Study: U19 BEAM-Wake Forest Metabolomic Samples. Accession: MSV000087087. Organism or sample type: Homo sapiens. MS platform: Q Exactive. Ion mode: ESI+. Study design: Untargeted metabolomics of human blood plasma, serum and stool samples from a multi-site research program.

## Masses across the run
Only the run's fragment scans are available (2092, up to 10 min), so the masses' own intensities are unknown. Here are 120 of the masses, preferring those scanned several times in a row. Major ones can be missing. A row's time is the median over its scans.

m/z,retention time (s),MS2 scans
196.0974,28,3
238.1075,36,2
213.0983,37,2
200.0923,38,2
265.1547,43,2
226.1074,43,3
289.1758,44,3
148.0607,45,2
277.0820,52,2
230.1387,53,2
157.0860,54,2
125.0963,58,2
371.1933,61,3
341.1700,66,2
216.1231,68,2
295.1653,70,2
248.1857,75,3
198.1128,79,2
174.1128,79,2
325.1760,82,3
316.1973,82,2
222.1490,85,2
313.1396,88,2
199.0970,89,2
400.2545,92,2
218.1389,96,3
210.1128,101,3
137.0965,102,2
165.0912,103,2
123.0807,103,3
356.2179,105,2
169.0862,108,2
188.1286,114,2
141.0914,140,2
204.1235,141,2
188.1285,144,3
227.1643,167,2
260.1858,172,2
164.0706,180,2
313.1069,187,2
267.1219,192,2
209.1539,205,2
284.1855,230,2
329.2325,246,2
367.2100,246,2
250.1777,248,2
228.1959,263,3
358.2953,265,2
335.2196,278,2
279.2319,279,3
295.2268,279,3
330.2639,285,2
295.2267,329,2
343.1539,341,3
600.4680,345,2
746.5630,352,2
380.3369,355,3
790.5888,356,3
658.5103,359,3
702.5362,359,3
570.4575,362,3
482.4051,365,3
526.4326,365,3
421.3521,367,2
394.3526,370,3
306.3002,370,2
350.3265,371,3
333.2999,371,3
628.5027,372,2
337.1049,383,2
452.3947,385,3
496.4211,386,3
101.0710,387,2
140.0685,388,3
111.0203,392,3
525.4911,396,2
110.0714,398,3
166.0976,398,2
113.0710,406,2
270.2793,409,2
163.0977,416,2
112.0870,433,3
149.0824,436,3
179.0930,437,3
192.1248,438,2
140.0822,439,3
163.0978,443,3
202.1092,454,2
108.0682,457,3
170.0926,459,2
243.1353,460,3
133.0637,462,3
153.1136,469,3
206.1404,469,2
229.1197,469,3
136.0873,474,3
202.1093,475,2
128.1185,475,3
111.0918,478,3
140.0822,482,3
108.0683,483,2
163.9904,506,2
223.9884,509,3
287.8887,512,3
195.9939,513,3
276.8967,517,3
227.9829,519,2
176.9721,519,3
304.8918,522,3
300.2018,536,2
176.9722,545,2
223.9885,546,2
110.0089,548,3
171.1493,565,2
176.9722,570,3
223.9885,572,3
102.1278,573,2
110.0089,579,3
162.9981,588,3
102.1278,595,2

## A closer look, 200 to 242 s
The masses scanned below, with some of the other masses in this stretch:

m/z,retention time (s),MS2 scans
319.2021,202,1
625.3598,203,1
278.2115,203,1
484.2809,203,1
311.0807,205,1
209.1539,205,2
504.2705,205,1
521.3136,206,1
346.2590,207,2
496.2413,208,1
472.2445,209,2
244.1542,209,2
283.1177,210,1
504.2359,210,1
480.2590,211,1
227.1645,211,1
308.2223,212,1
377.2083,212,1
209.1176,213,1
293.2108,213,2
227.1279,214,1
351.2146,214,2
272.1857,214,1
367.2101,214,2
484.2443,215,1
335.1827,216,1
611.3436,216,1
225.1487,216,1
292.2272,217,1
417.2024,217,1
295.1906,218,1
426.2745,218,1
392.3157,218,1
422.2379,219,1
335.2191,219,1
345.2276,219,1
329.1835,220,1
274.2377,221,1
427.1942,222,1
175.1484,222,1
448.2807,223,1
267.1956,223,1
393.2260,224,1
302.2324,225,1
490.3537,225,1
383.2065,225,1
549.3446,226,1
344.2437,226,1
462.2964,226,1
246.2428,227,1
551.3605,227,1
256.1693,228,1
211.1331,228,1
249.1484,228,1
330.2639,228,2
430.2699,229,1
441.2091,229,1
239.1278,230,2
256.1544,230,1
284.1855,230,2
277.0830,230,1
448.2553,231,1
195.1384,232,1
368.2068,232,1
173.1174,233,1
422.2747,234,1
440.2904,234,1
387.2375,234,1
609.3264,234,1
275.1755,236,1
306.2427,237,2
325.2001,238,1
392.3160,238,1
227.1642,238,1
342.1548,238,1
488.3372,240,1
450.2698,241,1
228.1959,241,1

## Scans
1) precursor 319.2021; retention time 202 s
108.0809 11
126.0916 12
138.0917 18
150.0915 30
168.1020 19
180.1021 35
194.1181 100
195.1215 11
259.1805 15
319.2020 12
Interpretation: Neutral losses: C2H4O2 to 259.1805. Candidate ion formulas, none certain: C18H27N2O3+, score 0.71. The first would be C18H26N2O3 as [M+H]+. Assuming C18H27N2O3+: peaks explained: 259.1805 C16H23N2O+, 194.1181 C11H16NO2+, 180.1021 C10H14NO2+, 168.1020 C9H14NO2+, 150.0915 C9H12NO+, 138.0917 C8H12NO+, 126.0916 C7H12NO+, 108.0809 C7H10N+. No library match.

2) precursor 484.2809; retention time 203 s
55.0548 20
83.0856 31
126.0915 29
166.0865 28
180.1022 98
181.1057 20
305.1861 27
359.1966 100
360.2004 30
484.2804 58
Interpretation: Ion formula probably C27H38N3O5+.
Assigned peaks: 484.2804 C27H38N3O5+ precursor | 359.1966 C20H27N2O4+ | 305.1861 C17H25N2O3+ | 180.1022 C10H14NO2+ | 166.0865 C9H12NO2+ | 126.0915 C7H12NO+ | 83.0856 C6H11+ | 55.0548 C4H7+

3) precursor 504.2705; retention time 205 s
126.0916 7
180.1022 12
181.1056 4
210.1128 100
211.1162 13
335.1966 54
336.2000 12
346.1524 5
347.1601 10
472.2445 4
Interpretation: Low-mass fragments fit 126.0916 C7H12NO+. Candidate ion formulas, none certain: C26H38N3O7+, score 0.22. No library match.

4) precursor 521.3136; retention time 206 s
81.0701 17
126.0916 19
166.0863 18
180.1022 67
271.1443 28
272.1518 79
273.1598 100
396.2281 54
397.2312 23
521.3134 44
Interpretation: Low-mass fragments fit 126.0916 C7H12NO+, 81.0701 C6H9+. Formula: undetermined. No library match.

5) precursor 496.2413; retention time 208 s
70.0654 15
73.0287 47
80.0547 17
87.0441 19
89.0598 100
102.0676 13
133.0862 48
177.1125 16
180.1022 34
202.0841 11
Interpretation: Low-mass fragments fit 133.0862 C6H13O3+, 89.0598 C4H9O2+, 87.0441 C4H7O2+, 73.0287 C3H5O2+, 70.0654 C4H8N+. Often a marker: 133.0862 (polyethylene glycol unit), 89.0598 (polyethylene glycol unit), 70.0654 (proline immonium); isomers are possible. Formula: undetermined. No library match.

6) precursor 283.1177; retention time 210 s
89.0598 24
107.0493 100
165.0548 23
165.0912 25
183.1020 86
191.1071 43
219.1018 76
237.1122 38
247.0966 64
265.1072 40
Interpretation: Ion C14H19O6+, likely [M+H]+ of C14H18O6; structure open.
Assigned peaks: 265.1072 C14H17O5+ | 247.0966 C14H15O4+ | 237.1122 C13H17O4+ | 219.1018 C13H15O3+ | 191.1071 C12H15O2+ | 183.1020 C10H15O3+ | 165.0912 C10H13O2+ | 165.0548 C9H9O3+ | 107.0493 C7H7O+ | 89.0598 C4H9O2+
Chance of each structure for C14H18O6 [M+H]+: CC1CCC2C(=O)C(=O)OC3OC4(C)CCC1C32OO4 0.38 | CC1C(=O)OC2OC3(C)CCC4CC(=O)CC1C42OO3 0.03 | not listed 0.59

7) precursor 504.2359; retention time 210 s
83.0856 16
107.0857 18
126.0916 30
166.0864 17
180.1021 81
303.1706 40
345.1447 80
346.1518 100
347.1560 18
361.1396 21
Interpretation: Low-mass fragments fit 126.0916 C7H12NO+, 107.0857 C8H11+, 83.0856 C6H11+. Formula: undetermined. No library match.

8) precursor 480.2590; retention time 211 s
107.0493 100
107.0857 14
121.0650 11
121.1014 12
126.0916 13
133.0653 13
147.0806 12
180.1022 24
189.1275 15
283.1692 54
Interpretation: Composition C25H38NO8+; not identified further.
Assigned peaks: 283.1692 C19H23O2+ | 189.1275 C13H17O+ | 180.1022 C10H14NO2+ | 147.0806 C10H11O+ | 133.0653 C9H9O+ | 121.1014 C9H13+ | 121.0650 C8H9O+ | 107.0857 C8H11+ | 107.0493 C7H7O+

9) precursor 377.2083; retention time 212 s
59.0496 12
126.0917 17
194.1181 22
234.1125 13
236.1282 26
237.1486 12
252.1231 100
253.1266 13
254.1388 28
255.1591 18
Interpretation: Low-mass fragments fit 126.0917 C7H12NO+, 59.0496 C3H7O+. Candidate ion formulas, none certain: C20H29N2O5+, score 0.09. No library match.

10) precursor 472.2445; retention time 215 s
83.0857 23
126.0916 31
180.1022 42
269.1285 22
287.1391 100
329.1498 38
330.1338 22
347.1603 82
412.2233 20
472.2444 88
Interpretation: Ion C25H34N3O6+, likely [M+H]+ of C25H33N3O6; structure open. Likely class: Tetrapyrroles and derivatives.
Assigned peaks: 472.2444 C25H34N3O6+ precursor | 412.2233 C23H30N3O4+ | 347.1603 C18H23N2O5+ | 330.1338 C18H20NO5+ | 329.1498 C18H21N2O4+ | 287.1391 C16H19N2O3+ | 269.1285 C16H17N2O2+ | 180.1022 C10H14NO2+ | 126.0916 C7H12NO+ | 83.0857 C6H11+

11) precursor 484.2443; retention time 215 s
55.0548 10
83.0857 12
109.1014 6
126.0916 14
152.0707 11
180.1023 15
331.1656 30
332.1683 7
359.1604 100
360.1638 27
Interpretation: Composition C26H34N3O6+; not identified further.
Assigned peaks: 359.1604 C19H23N2O5+ | 331.1656 C18H23N2O4+ | 180.1023 C10H14NO2+ | 152.0707 C8H10NO2+ | 126.0916 C7H12NO+ | 109.1014 C8H13+ | 83.0857 C6H11+ | 55.0548 C4H7+

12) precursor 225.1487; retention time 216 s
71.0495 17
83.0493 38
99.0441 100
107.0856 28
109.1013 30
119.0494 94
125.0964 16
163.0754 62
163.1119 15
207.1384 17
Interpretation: Composition C13H21O3+; not identified further. A better scan would help confirm this.
Assigned peaks: 207.1384 C13H19O2+ | 163.1119 C11H15O+ | 163.0754 C10H11O2+ | 125.0964 C8H13O+ | 119.0494 C8H7O+ | 109.1013 C8H13+ | 107.0856 C8H11+ | 99.0441 C5H7O2+ | 83.0493 C5H7O+ | 71.0495 C4H7O+

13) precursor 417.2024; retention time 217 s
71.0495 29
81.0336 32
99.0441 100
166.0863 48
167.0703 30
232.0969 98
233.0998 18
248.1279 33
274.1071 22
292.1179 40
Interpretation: Candidate ion formulas, none certain: C22H29N2O6+, score 0.74. The first would be C22H28N2O6 as [M+H]+. Assuming C22H29N2O6+: assigned product ions: 292.1179 C15H18NO5+, 274.1071 C15H16NO4+, 248.1279 C14H18NO3+, 232.0969 C13H14NO3+, 167.0703 C9H11O3+, 166.0863 C9H12NO2+, 99.0441 C5H7O2+, 81.0336 C5H5O+, 71.0495 C4H7O+. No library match.

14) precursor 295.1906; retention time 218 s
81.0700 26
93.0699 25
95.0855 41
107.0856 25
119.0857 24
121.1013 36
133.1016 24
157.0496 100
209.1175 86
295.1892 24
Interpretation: Ion C17H27O4+, likely [M+H]+ of C17H26O4; structure open.
Assigned peaks: 295.1892 C17H27O4+ precursor | 209.1175 C12H17O3+ | 157.0496 C7H9O4+ | 133.1016 C10H13+ | 121.1013 C9H13+ | 119.0857 C9H11+ | 107.0856 C8H11+ | 95.0855 C7H11+ | 93.0699 C7H9+ | 81.0700 C6H9+

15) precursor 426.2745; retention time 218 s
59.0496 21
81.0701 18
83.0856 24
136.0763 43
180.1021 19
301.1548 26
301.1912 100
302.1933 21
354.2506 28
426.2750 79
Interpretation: Low-mass fragments fit 136.0763 C8H10NO+, 83.0856 C6H11+, 81.0701 C6H9+, 59.0496 C3H7O+. Often a marker: 136.0763 (tyrosine immonium); isomers are possible. Formula: undetermined. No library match.

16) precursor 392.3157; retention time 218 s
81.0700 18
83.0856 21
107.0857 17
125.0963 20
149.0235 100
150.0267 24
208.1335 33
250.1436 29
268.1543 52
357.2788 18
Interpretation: Ion formula probably C24H42NO3+.
Assigned peaks: 357.2788 C24H37O2+ | 250.1436 C14H20NO3+ | 208.1335 C12H18NO2+ | 149.0235 C8H5O3+ | 125.0963 C8H13O+ | 107.0857 C8H11+ | 83.0856 C6H11+ | 81.0700 C6H9+

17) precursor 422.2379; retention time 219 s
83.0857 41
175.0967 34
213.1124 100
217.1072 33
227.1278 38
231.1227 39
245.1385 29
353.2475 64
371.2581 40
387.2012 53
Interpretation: Ion formula probably C19H36NO9+.
Assigned peaks: 387.2012 C19H31O8+ | 245.1385 C12H21O5+ | 231.1227 C11H19O5+ | 227.1278 C12H19O4+ | 217.1072 C10H17O5+ | 213.1124 C11H17O4+ | 175.0967 C8H15O4+ | 83.0857 C6H11+

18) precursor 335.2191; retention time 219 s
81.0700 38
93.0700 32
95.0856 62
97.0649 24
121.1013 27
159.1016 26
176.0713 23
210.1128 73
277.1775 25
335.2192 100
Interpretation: Composition C18H32NaO4+; not identified further. Another ion of the same compound would help confirm this.
Assigned peaks: 335.2192 C18H32NaO4+ precursor | 277.1775 C15H26NaO3+ | 159.1016 C8H15O3+ | 121.1013 C9H13+ | 97.0649 C6H9O+ | 95.0856 C7H11+ | 93.0700 C7H9+ | 81.0700 C6H9+

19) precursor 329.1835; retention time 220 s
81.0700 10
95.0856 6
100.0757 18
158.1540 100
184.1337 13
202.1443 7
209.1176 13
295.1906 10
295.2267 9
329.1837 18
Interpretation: Ion formula probably C17H26N2NaO3+. Another ion of the same compound would help confirm this.
Assigned peaks: 329.1837 C17H26N2NaO3+ precursor | 209.1176 C12H17O3+ | 202.1443 C10H20NO3+ | 184.1337 C10H18NO2+ | 158.1540 C9H20NO+ | 100.0757 C5H10NO+ | 95.0856 C7H11+ | 81.0700 C6H9+

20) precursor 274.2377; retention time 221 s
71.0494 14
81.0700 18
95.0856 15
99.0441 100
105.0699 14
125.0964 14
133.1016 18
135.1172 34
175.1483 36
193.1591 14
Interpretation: Ion formula probably C15H32NO3+.
Assigned peaks: 193.1591 C13H21O+ | 175.1483 C13H19+ | 135.1172 C10H15+ | 133.1016 C10H13+ | 125.0964 C8H13O+ | 105.0699 C8H9+ | 99.0441 C5H7O2+ | 95.0856 C7H11+ | 81.0700 C6H9+ | 71.0494 C4H7O+

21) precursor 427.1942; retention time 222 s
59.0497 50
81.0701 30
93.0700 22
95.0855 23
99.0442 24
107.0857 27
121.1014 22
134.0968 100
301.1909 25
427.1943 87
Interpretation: Low-mass fragments fit 134.0968 C9H12N+, 121.1014 C9H13+, 107.0857 C8H11+, 99.0442 C5H7O2+, 95.0855 C7H11+, 93.0700 C7H9+, 81.0701 C6H9+, 59.0497 C3H7O+. Formula: undetermined. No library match.

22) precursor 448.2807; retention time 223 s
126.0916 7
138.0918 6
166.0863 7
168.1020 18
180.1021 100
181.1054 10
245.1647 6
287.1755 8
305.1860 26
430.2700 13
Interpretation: Ion formula probably C24H38N3O5+.
Assigned peaks: 430.2700 C24H36N3O4+ | 305.1860 C17H25N2O3+ | 287.1755 C17H23N2O2+ | 245.1647 C15H21N2O+ | 180.1021 C10H14NO2+ | 168.1020 C9H14NO2+ | 166.0863 C9H12NO2+ | 138.0918 C8H12NO+ | 126.0916 C7H12NO+

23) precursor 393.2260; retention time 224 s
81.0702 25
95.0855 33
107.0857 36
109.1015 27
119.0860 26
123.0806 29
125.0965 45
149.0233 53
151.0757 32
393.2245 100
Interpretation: Ion formula probably C20H34NaO6+. A better scan would help confirm this.
Assigned peaks: 393.2245 C20H34NaO6+ precursor | 151.0757 C9H11O2+ | 149.0233 C8H5O3+ | 125.0965 C8H13O+ | 123.0806 C8H11O+ | 119.0860 C9H11+ | 109.1015 C8H13+ | 107.0857 C8H11+ | 95.0855 C7H11+ | 81.0702 C6H9+

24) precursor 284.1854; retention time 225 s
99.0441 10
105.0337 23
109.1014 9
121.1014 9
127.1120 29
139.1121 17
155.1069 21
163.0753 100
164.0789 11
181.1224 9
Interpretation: Ion C15H26NO4+, likely [M+NH4]+ of C15H22O4; structure open. Some main peaks are unassigned, so the spectrum may be mixed.

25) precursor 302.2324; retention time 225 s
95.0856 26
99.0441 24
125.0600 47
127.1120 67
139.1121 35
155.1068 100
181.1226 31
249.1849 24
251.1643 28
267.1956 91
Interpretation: Ion C16H32NO4+, likely [M+NH4]+ of C16H28O4; structure open.
Assigned peaks: 267.1956 C16H27O3+ | 249.1849 C16H25O2+ | 155.1068 C9H15O2+ | 139.1121 C9H15O+ | 127.1120 C8H15O+ | 125.0600 C7H9O2+ | 99.0441 C5H7O2+ | 95.0856 C7H11+

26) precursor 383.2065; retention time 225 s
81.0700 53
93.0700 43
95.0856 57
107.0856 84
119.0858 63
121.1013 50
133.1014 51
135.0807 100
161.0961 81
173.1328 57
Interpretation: Ion formula probably C20H31O7+. Another ion of the same compound would help confirm this.
Assigned peaks: 173.1328 C13H17+ | 161.0961 C11H13O+ | 135.0807 C9H11O+ | 133.1014 C10H13+ | 121.1013 C9H13+ | 119.0858 C9H11+ | 107.0856 C8H11+ | 95.0856 C7H11+ | 93.0700 C7H9+ | 81.0700 C6H9+

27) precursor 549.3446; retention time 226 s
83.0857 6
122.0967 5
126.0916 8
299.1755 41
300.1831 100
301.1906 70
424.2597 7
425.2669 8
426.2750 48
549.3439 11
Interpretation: Composition C32H45N4O4+; not identified further. Likely class: Tetrapyrroles and derivatives. A better scan would help confirm this.
Assigned peaks: 549.3439 C32H45N4O4+ precursor | 426.2750 C25H36N3O3+ | 424.2597 C25H34N3O3+ | 301.1906 C18H25N2O2+ | 300.1831 C18H24N2O2+• | 299.1755 C18H23N2O2+ | 126.0916 C7H12NO+ | 122.0967 C8H12N+ | 83.0857 C6H11+

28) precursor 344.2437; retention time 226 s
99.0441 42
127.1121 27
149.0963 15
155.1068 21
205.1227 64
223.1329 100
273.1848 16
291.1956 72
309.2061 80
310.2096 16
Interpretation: Ion C18H34NO5+, likely [M+NH4]+ of C18H30O5; structure open.
Assigned peaks: 309.2061 C18H29O4+ | 291.1956 C18H27O3+ | 273.1848 C18H25O2+ | 155.1068 C9H15O2+ | 149.0963 C10H13O+ | 127.1121 C8H15O+ | 99.0441 C5H7O2+

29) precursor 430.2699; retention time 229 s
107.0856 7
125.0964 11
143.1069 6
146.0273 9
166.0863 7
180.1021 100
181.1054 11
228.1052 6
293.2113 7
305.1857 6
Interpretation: Low-mass fragments fit 143.1069 C8H15O2+, 125.0964 C8H13O+, 107.0856 C8H11+. Candidate ion formulas, none certain: C24H36N3O4+, score 0.43. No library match.

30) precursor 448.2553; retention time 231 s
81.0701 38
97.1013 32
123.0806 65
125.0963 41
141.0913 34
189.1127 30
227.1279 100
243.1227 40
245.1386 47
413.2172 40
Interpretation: Composition C21H38NO9+; not identified further.
Assigned peaks: 413.2172 C21H33O8+ | 245.1386 C12H21O5+ | 243.1227 C12H19O5+ | 227.1279 C12H19O4+ | 189.1127 C9H17O4+ | 141.0913 C8H13O2+ | 125.0963 C8H13O+ | 123.0806 C8H11O+ | 97.1013 C7H13+ | 81.0701 C6H9+

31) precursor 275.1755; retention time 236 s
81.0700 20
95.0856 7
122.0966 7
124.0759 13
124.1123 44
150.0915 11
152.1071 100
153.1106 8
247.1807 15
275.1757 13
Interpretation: Composition C16H23N2O2+; not identified further.
Assigned peaks: 275.1757 C16H23N2O2+ precursor | 247.1807 C15H23N2O+ | 152.1071 C9H14NO+ | 150.0915 C9H12NO+ | 124.1123 C8H14N+ | 124.0759 C7H10NO+ | 122.0966 C8H12N+ | 95.0856 C7H11+ | 81.0700 C6H9+

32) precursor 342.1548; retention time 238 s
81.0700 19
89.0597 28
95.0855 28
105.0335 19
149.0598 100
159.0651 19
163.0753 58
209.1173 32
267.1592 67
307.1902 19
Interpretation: Ion C16H24NO7+, likely [M+NH4]+ of C16H20O7; structure open. Likely class: Benzene and substituted derivatives.
Assigned peaks: 267.1592 C15H23O4+ | 209.1173 C12H17O3+ | 163.0753 C10H11O2+ | 159.0651 C7H11O4+ | 149.0598 C9H9O2+ | 105.0335 C7H5O+ | 95.0855 C7H11+ | 89.0597 C4H9O2+ | 81.0700 C6H9+

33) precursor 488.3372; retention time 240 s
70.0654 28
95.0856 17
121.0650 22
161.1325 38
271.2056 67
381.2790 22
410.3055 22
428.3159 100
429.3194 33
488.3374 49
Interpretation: Composition C29H46NO5+; not identified further. Likely class: Steroids and steroid derivatives.
Assigned peaks: 488.3374 C29H46NO5+ precursor | 428.3159 C27H42NO3+ | 410.3055 C27H40NO2+ | 381.2790 C26H37O2+ | 271.2056 C19H27O+ | 161.1325 C12H17+ | 121.0650 C8H9O+ | 95.0856 C7H11+ | 70.0654 C4H8N+

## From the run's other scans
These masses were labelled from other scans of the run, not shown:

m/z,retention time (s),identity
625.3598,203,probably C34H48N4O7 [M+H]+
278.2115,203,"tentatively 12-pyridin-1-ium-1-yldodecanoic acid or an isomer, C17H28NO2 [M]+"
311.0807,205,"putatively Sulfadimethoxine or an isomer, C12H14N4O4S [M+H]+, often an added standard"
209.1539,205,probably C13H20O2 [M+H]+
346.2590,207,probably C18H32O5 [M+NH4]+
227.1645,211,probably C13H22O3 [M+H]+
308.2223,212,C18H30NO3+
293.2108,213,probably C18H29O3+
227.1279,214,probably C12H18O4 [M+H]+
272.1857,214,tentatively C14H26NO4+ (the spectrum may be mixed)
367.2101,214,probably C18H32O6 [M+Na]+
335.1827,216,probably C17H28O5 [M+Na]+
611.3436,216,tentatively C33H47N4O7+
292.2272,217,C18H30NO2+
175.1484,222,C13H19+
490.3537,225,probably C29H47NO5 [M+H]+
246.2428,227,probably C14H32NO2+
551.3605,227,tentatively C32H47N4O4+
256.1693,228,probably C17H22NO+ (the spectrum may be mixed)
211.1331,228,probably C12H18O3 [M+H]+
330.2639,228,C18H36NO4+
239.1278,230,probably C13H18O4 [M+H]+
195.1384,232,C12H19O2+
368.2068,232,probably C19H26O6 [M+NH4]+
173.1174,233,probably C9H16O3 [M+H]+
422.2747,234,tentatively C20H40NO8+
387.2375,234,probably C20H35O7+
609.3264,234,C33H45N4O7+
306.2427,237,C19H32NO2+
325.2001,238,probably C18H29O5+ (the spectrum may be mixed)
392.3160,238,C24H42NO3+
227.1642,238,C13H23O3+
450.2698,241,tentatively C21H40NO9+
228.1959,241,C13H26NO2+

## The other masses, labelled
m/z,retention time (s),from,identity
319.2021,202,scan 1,unknown
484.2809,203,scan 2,tentatively C27H38N3O5+
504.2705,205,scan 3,unknown
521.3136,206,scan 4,unknown
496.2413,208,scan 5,unknown
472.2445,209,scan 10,probably C25H33N3O6 [M+H]+
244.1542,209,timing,probably [M+NH4]+ of the molecule that gives 227.1279 (C12H18O4)
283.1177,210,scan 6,probably C14H18O6 [M+H]+
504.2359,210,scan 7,unknown
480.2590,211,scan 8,C25H38NO8+
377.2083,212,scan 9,unknown
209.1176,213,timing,probably [M+H-H2O]+ of the molecule that gives 227.1279 (C12H18O4)
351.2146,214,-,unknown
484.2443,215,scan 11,C26H34N3O6+
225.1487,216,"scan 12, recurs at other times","probably C13H21O3+ (perhaps background, or a peak's tail)"
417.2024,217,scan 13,unknown
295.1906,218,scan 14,probably C17H26O4 [M+H]+
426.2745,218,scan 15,unknown
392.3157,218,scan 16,tentatively C24H42NO3+
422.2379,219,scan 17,tentatively C19H36NO9+
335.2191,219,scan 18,probably C18H32NaO4+
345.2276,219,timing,probably [M+H]+ of the molecule that gives 367.2101 (C18H32O6)
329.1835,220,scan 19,tentatively C17H26N2NaO3+
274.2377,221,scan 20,tentatively C15H32NO3+
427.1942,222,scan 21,unknown
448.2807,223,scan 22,tentatively C24H38N3O5+
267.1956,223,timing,probably [M+H-H2O]+ of the molecule that gives 302.2324 (C16H28O4)
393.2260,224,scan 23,tentatively C20H34NaO6+
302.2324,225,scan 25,probably C16H28O4 [M+NH4]+
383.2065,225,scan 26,tentatively C20H31O7+
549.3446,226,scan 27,probably C32H45N4O4+
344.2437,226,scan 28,probably C18H30O5 [M+NH4]+
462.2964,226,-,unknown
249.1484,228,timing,probably [M+H-H2O]+ of the molecule that gives 284.1855 (C15H22O4)
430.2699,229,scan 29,unknown
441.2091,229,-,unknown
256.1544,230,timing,probably [M+NH4]+ of the molecule that gives 239.1278 (C13H18O4)
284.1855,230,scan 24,probably C15H22O4 [M+NH4]+ (the spectrum may be mixed)
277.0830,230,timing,probably [M+K]+ of the molecule that gives 239.1278 (C13H18O4)
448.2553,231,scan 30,C21H38NO9+
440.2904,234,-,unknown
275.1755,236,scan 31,C16H23N2O2+
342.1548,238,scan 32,probably C16H20O7 [M+NH4]+
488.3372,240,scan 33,C29H46NO5+

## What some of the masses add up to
- At 214 s, 3 masses probably come from one molecule, C12H18O4: 227.1279 [M+H]+, 244.1542 [M+NH4]+ and 209.1176 [M+H-H2O]+.
- At 214 s, 2 masses probably come from one molecule, C18H32O6: 367.2101 [M+Na]+ and 345.2276 [M+H]+.
- At 225 s, 2 masses probably come from one molecule, C16H28O4: 302.2324 [M+NH4]+ and 267.1956 [M+H-H2O]+.
- At 230 s, 3 masses probably come from one molecule, C13H18O4: 239.1278 [M+H]+, 256.1544 [M+NH4]+ and 277.0830 [M+K]+.
- At 230 s, 2 masses probably come from one molecule, C15H22O4: 284.1855 [M+NH4]+ and 249.1484 [M+H-H2O]+.